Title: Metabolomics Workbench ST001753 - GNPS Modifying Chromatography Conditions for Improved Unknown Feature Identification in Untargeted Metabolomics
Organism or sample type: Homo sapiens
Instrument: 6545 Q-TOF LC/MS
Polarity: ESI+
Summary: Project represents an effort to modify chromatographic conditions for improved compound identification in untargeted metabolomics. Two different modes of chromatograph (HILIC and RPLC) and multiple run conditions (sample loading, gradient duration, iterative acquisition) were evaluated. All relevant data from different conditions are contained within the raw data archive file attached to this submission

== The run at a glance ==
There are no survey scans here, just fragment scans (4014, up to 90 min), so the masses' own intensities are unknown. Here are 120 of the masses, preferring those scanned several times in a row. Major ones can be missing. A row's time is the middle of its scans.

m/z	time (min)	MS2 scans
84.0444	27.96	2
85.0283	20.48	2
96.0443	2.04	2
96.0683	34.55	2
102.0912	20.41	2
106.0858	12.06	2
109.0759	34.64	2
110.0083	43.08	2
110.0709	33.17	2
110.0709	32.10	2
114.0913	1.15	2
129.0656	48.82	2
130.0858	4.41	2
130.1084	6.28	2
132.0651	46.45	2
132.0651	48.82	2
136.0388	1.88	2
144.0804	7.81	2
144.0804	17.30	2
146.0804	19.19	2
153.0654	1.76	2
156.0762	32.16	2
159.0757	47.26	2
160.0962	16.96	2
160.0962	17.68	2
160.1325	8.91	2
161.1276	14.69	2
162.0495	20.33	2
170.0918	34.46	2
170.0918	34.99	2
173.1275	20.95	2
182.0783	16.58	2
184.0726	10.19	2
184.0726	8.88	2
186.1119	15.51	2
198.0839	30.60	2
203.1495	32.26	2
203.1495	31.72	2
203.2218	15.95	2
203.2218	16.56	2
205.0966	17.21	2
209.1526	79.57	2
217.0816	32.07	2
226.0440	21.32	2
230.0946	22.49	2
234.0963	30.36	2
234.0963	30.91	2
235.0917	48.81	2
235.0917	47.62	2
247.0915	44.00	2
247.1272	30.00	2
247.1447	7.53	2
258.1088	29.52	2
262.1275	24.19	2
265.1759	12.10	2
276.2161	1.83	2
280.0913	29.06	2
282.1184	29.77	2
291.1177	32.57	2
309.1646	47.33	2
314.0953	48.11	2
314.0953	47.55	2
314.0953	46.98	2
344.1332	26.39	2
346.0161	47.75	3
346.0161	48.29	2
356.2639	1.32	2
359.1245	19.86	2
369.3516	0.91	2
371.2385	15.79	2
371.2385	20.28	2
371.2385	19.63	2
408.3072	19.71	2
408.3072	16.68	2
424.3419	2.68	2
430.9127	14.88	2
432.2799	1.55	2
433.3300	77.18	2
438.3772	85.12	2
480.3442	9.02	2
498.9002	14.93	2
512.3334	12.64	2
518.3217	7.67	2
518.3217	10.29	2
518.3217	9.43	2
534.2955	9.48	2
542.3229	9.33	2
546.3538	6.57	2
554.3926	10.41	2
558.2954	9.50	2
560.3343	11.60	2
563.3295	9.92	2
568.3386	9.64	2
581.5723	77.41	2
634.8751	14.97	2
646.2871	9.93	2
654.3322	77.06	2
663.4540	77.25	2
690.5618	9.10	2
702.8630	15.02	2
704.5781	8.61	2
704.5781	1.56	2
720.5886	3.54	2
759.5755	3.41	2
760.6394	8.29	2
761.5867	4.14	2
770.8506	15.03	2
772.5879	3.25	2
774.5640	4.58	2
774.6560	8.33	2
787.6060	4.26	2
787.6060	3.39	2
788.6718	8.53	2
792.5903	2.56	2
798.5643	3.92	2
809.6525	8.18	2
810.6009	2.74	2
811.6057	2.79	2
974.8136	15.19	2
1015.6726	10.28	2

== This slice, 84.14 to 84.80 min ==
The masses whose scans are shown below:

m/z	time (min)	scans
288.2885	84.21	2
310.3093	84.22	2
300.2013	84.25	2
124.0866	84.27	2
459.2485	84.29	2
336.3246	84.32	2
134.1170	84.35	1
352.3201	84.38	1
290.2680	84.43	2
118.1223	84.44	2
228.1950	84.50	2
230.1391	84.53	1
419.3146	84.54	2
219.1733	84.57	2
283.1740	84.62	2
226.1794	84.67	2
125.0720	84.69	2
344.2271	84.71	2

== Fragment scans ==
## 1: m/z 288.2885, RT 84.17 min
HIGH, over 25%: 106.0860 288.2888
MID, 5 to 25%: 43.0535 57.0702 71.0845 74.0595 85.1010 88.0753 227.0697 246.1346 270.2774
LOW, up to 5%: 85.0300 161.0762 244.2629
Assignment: The ion is C17H38NO2+. Confidence 1.00.
Fragment ions: 43.0535: C3H7+; 57.0702: C4H9+; 71.0845: C5H11+; 85.1010: C6H13+; 270.2774: C17H36NO+; 288.2888: precursor

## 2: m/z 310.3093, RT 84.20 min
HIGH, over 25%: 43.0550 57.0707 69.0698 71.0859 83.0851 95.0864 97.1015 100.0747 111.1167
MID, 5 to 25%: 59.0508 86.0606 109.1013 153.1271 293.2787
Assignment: Probably FA 20:1 amide, C20H39NO, as [M+H]+. Confidence 0.74.
Fragment ions: 43.0550: C3H7+; 57.0707: C4H9+; 69.0698: C5H9+; 71.0859: C5H11+; 83.0851: C6H11+; 86.0606: C4H8NO+; 97.1015: C7H13+; 100.0747: C5H10NO+; 109.1013: C8H13+; 111.1167: C8H15+; 153.1271: C10H17O+

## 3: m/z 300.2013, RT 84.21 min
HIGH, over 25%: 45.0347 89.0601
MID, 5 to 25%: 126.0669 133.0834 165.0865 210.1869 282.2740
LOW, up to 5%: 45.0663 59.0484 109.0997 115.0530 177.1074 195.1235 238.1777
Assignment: Likely Hexaethylene glycol, OCCOCCOCCOCCOCCOCCO (C12H26O7, [M+NH4]+).

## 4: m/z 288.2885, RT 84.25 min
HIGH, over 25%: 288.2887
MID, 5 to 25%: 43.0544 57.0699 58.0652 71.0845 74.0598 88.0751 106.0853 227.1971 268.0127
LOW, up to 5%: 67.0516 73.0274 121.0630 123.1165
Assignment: The ion is C17H38NO2+. Confidence 0.92.
Fragment ions: 43.0544: C3H7+; 57.0699: C4H9+; 58.0652: C3H8N+; 71.0845: C5H11+; 73.0274: C3H5O2+; 74.0598: C3H8NO+; 88.0751: C4H10NO+; 106.0853: C4H12NO2+; 123.1165: C9H15+; 288.2887: precursor

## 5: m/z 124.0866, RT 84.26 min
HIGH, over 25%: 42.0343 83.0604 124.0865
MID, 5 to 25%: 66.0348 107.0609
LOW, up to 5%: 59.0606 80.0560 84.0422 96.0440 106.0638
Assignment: The ion is C6H10N3+. Confidence 1.00.
Fragment ions: 42.0343: C2H4N+; 59.0606: C2H7N2+; 83.0604: C4H7N2+; 107.0609: C6H7N2+; 124.0865: precursor

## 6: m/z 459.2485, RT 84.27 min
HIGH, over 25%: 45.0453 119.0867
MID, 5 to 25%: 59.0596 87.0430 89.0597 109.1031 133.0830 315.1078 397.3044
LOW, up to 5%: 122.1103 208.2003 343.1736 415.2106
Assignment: Ion formula probably C26H31N6O2+. This spectrum alone may not be enough to confirm it. Confidence 0.64.
Fragment ions: 59.0596: C2H7N2+; 87.0430: C4H7O2+

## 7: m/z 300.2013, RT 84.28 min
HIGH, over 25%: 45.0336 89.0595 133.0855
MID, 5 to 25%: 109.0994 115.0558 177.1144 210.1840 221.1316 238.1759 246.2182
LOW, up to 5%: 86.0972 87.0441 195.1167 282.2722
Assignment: Likely Hexaethylene glycol, OCCOCCOCCOCCOCCOCCO (C12H26O7, [M+NH4]+). Confidence 0.89.
Fragment ions: 45.0336: C2H5O+; 89.0595: C4H9O2+ (*CCOCCO); 133.0855: C6H13O3+ (*CCOCCOCCO)
Candidates for C12H26O7 [M+NH4]+, with the chance of each: Hexaethylene glycol, OCCOCCOCCOCCOCCOCCO, p=89%; none of these, p=11%

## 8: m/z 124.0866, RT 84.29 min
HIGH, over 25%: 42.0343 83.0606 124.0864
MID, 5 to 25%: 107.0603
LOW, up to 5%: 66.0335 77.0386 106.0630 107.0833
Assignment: The ion is C6H10N3+. Confidence 1.00.
Fragment ions: 42.0343: C2H4N+; 83.0606: C4H7N2+; 107.0603: C6H7N2+; 124.0864: precursor

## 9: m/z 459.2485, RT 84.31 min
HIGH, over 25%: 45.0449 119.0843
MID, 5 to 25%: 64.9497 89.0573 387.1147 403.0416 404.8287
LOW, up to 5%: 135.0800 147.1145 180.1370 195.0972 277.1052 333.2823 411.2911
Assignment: Ranked ion formulas (unconfirmed): C25H35N2O6+, score 0.14.

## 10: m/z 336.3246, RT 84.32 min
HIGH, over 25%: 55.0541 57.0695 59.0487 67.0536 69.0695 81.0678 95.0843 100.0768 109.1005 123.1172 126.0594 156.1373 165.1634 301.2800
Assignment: Ion formula probably C22H42NO+. This spectrum alone may not be enough to confirm it. Confidence 0.67.
Fragment ions: 55.0541: C4H7+; 57.0695: C4H9+; 59.0487: C3H7O+; 67.0536: C5H7+; 69.0695: C5H9+; 95.0843: C7H11+; 109.1005: C8H13+; 123.1172: C9H15+; 156.1373: C9H18NO+; 165.1634: C12H21+

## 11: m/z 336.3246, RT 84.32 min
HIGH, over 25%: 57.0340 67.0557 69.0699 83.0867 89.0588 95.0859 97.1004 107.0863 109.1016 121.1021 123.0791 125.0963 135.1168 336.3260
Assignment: Ion formula probably C22H42NO+. This spectrum alone may not be enough to confirm it. Confidence 0.56.
Fragment ions: 57.0340: C3H5O+; 69.0699: C5H9+; 95.0859: C7H11+; 97.1004: C7H13+; 107.0863: C8H11+; 109.1016: C8H13+; 125.0963: C8H13O+; 135.1168: C10H15+; 336.3260: precursor

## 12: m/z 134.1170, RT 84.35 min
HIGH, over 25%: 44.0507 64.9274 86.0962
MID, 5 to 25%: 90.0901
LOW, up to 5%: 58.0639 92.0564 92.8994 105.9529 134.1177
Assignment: Ion formula probably C6H16NO2+. This spectrum alone may not be enough to confirm it. Confidence 0.84.
Fragment ions: 86.0962: C5H12N+; 134.1177: precursor

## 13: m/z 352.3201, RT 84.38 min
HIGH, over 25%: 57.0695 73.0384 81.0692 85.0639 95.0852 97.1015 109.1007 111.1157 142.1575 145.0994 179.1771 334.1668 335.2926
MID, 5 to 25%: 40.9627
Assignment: The ion is C22H42NO2+. Confidence 0.96.
Fragment ions: 57.0695: C4H9+; 81.0692: C6H9+; 85.0639: C5H9O+; 95.0852: C7H11+; 97.1015: C7H13+; 109.1007: C8H13+; 111.1157: C8H15+; 335.2926: C22H39O2+

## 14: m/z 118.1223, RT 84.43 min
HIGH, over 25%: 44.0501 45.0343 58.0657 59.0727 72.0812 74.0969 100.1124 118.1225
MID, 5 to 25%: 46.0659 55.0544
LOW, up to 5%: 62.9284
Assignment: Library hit: N,N-Diethylethanolamine; C6H15NO; [M+H]+; CCN(CC)CCO. (Organonitrogen compounds).
Fragment ions: 44.0501: C2H6N+; 45.0343: C2H5O+; 46.0659: C2H8N+; 58.0657: C3H8N+; 72.0812: C4H10N+; 74.0969: C4H12N+; 100.1124: C6H14N+; 118.1225: precursor

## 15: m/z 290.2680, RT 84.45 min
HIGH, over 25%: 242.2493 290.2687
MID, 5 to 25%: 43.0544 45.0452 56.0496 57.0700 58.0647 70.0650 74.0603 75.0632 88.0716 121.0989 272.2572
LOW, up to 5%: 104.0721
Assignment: The ion is C16H36NO3+. A better scan would help confirm this.

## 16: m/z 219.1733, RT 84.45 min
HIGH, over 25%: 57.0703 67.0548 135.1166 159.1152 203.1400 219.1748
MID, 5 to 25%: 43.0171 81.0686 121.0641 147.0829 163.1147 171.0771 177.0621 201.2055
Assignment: The ion is C15H23O+. Confidence 0.96.
Fragment ions: 43.0171: C2H3O+; 57.0703: C4H9+; 67.0548: C5H7+; 121.0641: C8H9O+; 135.1166: C10H15+; 219.1748: precursor

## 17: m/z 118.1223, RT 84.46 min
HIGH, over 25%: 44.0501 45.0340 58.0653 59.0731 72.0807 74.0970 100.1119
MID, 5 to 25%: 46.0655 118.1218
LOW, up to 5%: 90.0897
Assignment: [M+H]+, C6H15NO, CCN(CC)CCO, N,N-Diethylethanolamine [level 2] A positional isomer or stereoisomer could give the same spectrum.
Fragment ions: 44.0501: C2H6N+; 45.0340: C2H5O+; 46.0655: C2H8N+; 58.0653: C3H8N+; 72.0807: C4H10N+; 74.0970: C4H12N+; 100.1119: C6H14N+; 118.1218: precursor

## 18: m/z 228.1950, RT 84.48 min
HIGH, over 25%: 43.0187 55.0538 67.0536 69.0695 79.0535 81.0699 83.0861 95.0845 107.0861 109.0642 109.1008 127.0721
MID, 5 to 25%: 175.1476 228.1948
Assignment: The ion is C13H26NO2+. Confidence 0.99.
Fragment ions: 43.0187: C2H3O+; 55.0538: C4H7+; 67.0536: C5H7+; 69.0695: C5H9+; 79.0535: C6H7+; 81.0699: C6H9+; 83.0861: C6H11+; 95.0845: C7H11+; 107.0861: C8H11+; 109.0642: C7H9O+; 109.1008: C8H13+; 175.1476: C13H19+; 228.1948: precursor

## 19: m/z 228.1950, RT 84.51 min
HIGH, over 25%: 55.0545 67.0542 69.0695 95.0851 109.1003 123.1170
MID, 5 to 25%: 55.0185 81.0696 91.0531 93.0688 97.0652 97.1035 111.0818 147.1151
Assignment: The ion is C13H26NO2+. Confidence 0.98.
Fragment ions: 55.0185: C3H3O+; 55.0545: C4H7+; 67.0542: C5H7+; 69.0695: C5H9+; 81.0696: C6H9+; 91.0531: C7H7+; 93.0688: C7H9+; 95.0851: C7H11+; 97.0652: C6H9O+; 109.1003: C8H13+; 123.1170: C9H15+

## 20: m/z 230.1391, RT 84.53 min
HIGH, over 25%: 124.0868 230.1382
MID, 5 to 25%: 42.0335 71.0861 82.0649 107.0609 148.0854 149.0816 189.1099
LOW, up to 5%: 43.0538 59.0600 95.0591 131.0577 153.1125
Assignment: The ion is C12H16N5+. Confidence 0.94. Class: Diazines.
Fragment ions: 42.0335: C2H4N+; 43.0538: C3H7+; 59.0600: C2H7N2+; 71.0861: C5H11+; 82.0649: C5H8N+; 107.0609: C6H7N2+; 124.0868: C6H10N3+; 149.0816: C7H9N4+; 153.1125: C7H13N4+; 230.1382: precursor

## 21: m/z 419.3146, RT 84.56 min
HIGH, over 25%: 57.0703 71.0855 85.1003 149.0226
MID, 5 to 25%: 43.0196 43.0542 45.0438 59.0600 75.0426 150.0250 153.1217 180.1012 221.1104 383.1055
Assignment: Small ions: 85.1003 C6H13+, 71.0855 C5H11+, 59.0600 C2H7N2+, 57.0703 C4H9+, 43.0542 C3H7+. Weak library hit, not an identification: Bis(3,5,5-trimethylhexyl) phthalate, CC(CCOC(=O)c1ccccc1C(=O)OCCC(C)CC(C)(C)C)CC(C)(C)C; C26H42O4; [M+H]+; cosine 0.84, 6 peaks.

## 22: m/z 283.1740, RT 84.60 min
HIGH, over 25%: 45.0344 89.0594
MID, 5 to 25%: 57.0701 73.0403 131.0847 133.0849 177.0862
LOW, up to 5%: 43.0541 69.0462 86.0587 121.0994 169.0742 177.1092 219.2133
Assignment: C12H26O7, seen as [M+H]+; assigned to Hexaethylene glycol, OCCOCCOCCOCCOCCOCCO. Confidence 0.93. Class: Organooxygen compounds.
Fragment ions: 43.0541: C3H7+; 45.0344: C2H5O+; 57.0701: C4H9+; 89.0594: C4H9O2+ (*CCOCCO); 131.0847: C10H11+; 133.0849: C6H13O3+ (*CCOCCOCCO)
Candidates for C12H26O7 [M+H]+, with the chance of each: Hexaethylene glycol, OCCOCCOCCOCCOCCOCCO, p=93%; none of these, p=7%

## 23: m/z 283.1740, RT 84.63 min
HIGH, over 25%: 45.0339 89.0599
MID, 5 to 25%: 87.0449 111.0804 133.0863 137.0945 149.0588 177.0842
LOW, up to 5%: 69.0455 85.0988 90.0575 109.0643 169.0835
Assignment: C12H26O7, seen as [M+H]+; assigned to Hexaethylene glycol, OCCOCCOCCOCCOCCOCCO. Confidence 0.94. Class: Organooxygen compounds.
Fragment ions: 45.0339: C2H5O+; 87.0449: C4H7O2+; 89.0599: C4H9O2+ (*CCOCCO); 111.0804: C7H11O+; 133.0863: C6H13O3+ (*CCOCCOCCO); 149.0588: C9H9O2+
Candidates for C12H26O7 [M+H]+, with the chance of each: Hexaethylene glycol, OCCOCCOCCOCCOCCOCCO, p=94%; none of these, p=6%

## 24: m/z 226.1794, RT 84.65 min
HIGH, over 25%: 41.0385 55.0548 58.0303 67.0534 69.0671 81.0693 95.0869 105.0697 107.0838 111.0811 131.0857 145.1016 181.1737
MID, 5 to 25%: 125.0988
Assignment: The ion is C13H24NO2+. Confidence 1.00.
Fragment ions: 41.0385: C3H5+; 55.0548: C4H7+; 67.0534: C5H7+; 81.0693: C6H9+; 105.0697: C8H9+; 111.0811: C7H11O+; 131.0857: C10H11+; 145.1016: C11H13+

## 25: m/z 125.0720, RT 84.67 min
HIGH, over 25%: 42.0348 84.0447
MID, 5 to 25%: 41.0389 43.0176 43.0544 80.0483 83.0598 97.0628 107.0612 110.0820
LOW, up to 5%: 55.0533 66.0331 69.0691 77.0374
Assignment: The ion is C6H9N2O+. Confidence 0.91.
Fragment ions: 41.0389: C3H5+; 43.0176: C2H3O+; 43.0544: C3H7+; 69.0691: C5H9+; 83.0598: C4H7N2+; 84.0447: C4H6NO+

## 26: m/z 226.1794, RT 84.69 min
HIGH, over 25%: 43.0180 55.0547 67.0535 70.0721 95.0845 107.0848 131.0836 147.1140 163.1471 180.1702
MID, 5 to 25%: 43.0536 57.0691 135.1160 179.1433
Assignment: C13H24NO2+; most likely C13H23NO2 as [M+H]+. No structure assigned. Confidence 0.82.
Fragment ions: 43.0180: C2H3O+; 43.0536: C3H7+; 55.0547: C4H7+; 57.0691: C4H9+; 67.0535: C5H7+; 95.0845: C7H11+; 107.0848: C8H11+; 135.1160: C10H15+; 163.1471: C12H19+; 179.1433: C12H19O+

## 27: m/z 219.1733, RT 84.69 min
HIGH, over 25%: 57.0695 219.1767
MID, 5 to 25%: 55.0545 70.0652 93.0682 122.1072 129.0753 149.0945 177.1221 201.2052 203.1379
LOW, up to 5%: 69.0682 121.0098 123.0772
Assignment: Small ions: 57.0695 C4H9+, 55.0545 C4H7+.

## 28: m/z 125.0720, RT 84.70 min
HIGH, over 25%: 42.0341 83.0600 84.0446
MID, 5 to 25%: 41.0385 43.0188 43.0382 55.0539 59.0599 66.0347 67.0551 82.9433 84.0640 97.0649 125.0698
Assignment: The ion is C6H9N2O+. Confidence 0.91.
Fragment ions: 41.0385: C3H5+; 42.0341: C2H4N+; 55.0539: C4H7+; 59.0599: C2H7N2+; 66.0347: C4H4N+; 67.0551: C5H7+; 83.0600: C4H7N2+; 84.0446: C4H6NO+; 125.0698: precursor

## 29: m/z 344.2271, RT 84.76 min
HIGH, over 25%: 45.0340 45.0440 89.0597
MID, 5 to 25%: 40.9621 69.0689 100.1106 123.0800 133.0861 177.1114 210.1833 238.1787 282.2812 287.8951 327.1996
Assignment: C14H30O8, seen as [M+NH4]+; assigned to heptaethylene glycol, OCCOCCOCCOCCOCCOCCOCCO. Confidence 0.95. Class: Organooxygen compounds.
Fragment ions: 45.0340: C2H5O+; 69.0689: C5H9+; 89.0597: C4H9O2+ (*CCOCCO); 123.0800: C8H11O+; 133.0861: C6H13O3+ (*CCOCCOCCO); 177.1114: C8H17O4+ (*CCOCCOCCOCCO); 327.1996: C14H31O8+
Candidates for C14H30O8 [M+NH4]+, with the chance of each: heptaethylene glycol, OCCOCCOCCOCCOCCOCCOCCO, p=95%; none of these, p=5%

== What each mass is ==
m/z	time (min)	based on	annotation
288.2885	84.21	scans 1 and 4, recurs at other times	C17H38NO2+ (perhaps background, or a peak's tail)
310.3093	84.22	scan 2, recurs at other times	likely FA 20:1 amide, C20H39NO [M+H]+ (perhaps background, or a peak's tail)
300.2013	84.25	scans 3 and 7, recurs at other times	likely Hexaethylene glycol, C12H26O7 [M+NH4]+, usually a lab contaminant (perhaps background, or a peak's tail)
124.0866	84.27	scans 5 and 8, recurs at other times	C6H10N3+ (perhaps background, or a peak's tail)
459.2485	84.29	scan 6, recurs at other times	tentatively C26H31N6O2+ (perhaps background, or a peak's tail)
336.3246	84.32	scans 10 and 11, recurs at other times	tentatively C22H42NO+ (perhaps background, or a peak's tail)
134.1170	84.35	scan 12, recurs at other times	tentatively C6H16NO2+ (perhaps background, or a peak's tail)
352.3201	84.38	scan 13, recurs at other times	C22H42NO2+ (perhaps background, or a peak's tail)
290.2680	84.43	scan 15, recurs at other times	probably C16H36NO3+ (perhaps background, or a peak's tail)
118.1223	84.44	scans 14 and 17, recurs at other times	putatively N,N-Diethylethanolamine, C6H15NO [M+H]+, usually a lab contaminant (perhaps background, or a peak's tail)
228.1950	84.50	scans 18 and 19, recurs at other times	C13H26NO2+ (perhaps background, or a peak's tail)
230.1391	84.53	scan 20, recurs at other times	C12H16N5+ (perhaps background, or a peak's tail)
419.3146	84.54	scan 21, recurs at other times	unknown (perhaps background, or a peak's tail)
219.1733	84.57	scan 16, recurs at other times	C15H23O+ (perhaps background, or a peak's tail)
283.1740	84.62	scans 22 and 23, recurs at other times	Hexaethylene glycol, C12H26O7 [M+H]+, usually a lab contaminant (perhaps background, or a peak's tail)
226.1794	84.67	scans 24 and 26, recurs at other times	probably C13H23NO2 [M+H]+ (perhaps background, or a peak's tail)
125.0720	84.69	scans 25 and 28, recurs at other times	C6H9N2O+ (perhaps background, or a peak's tail)
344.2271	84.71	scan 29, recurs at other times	heptaethylene glycol, C14H30O8 [M+NH4]+, usually a lab contaminant (perhaps background, or a peak's tail)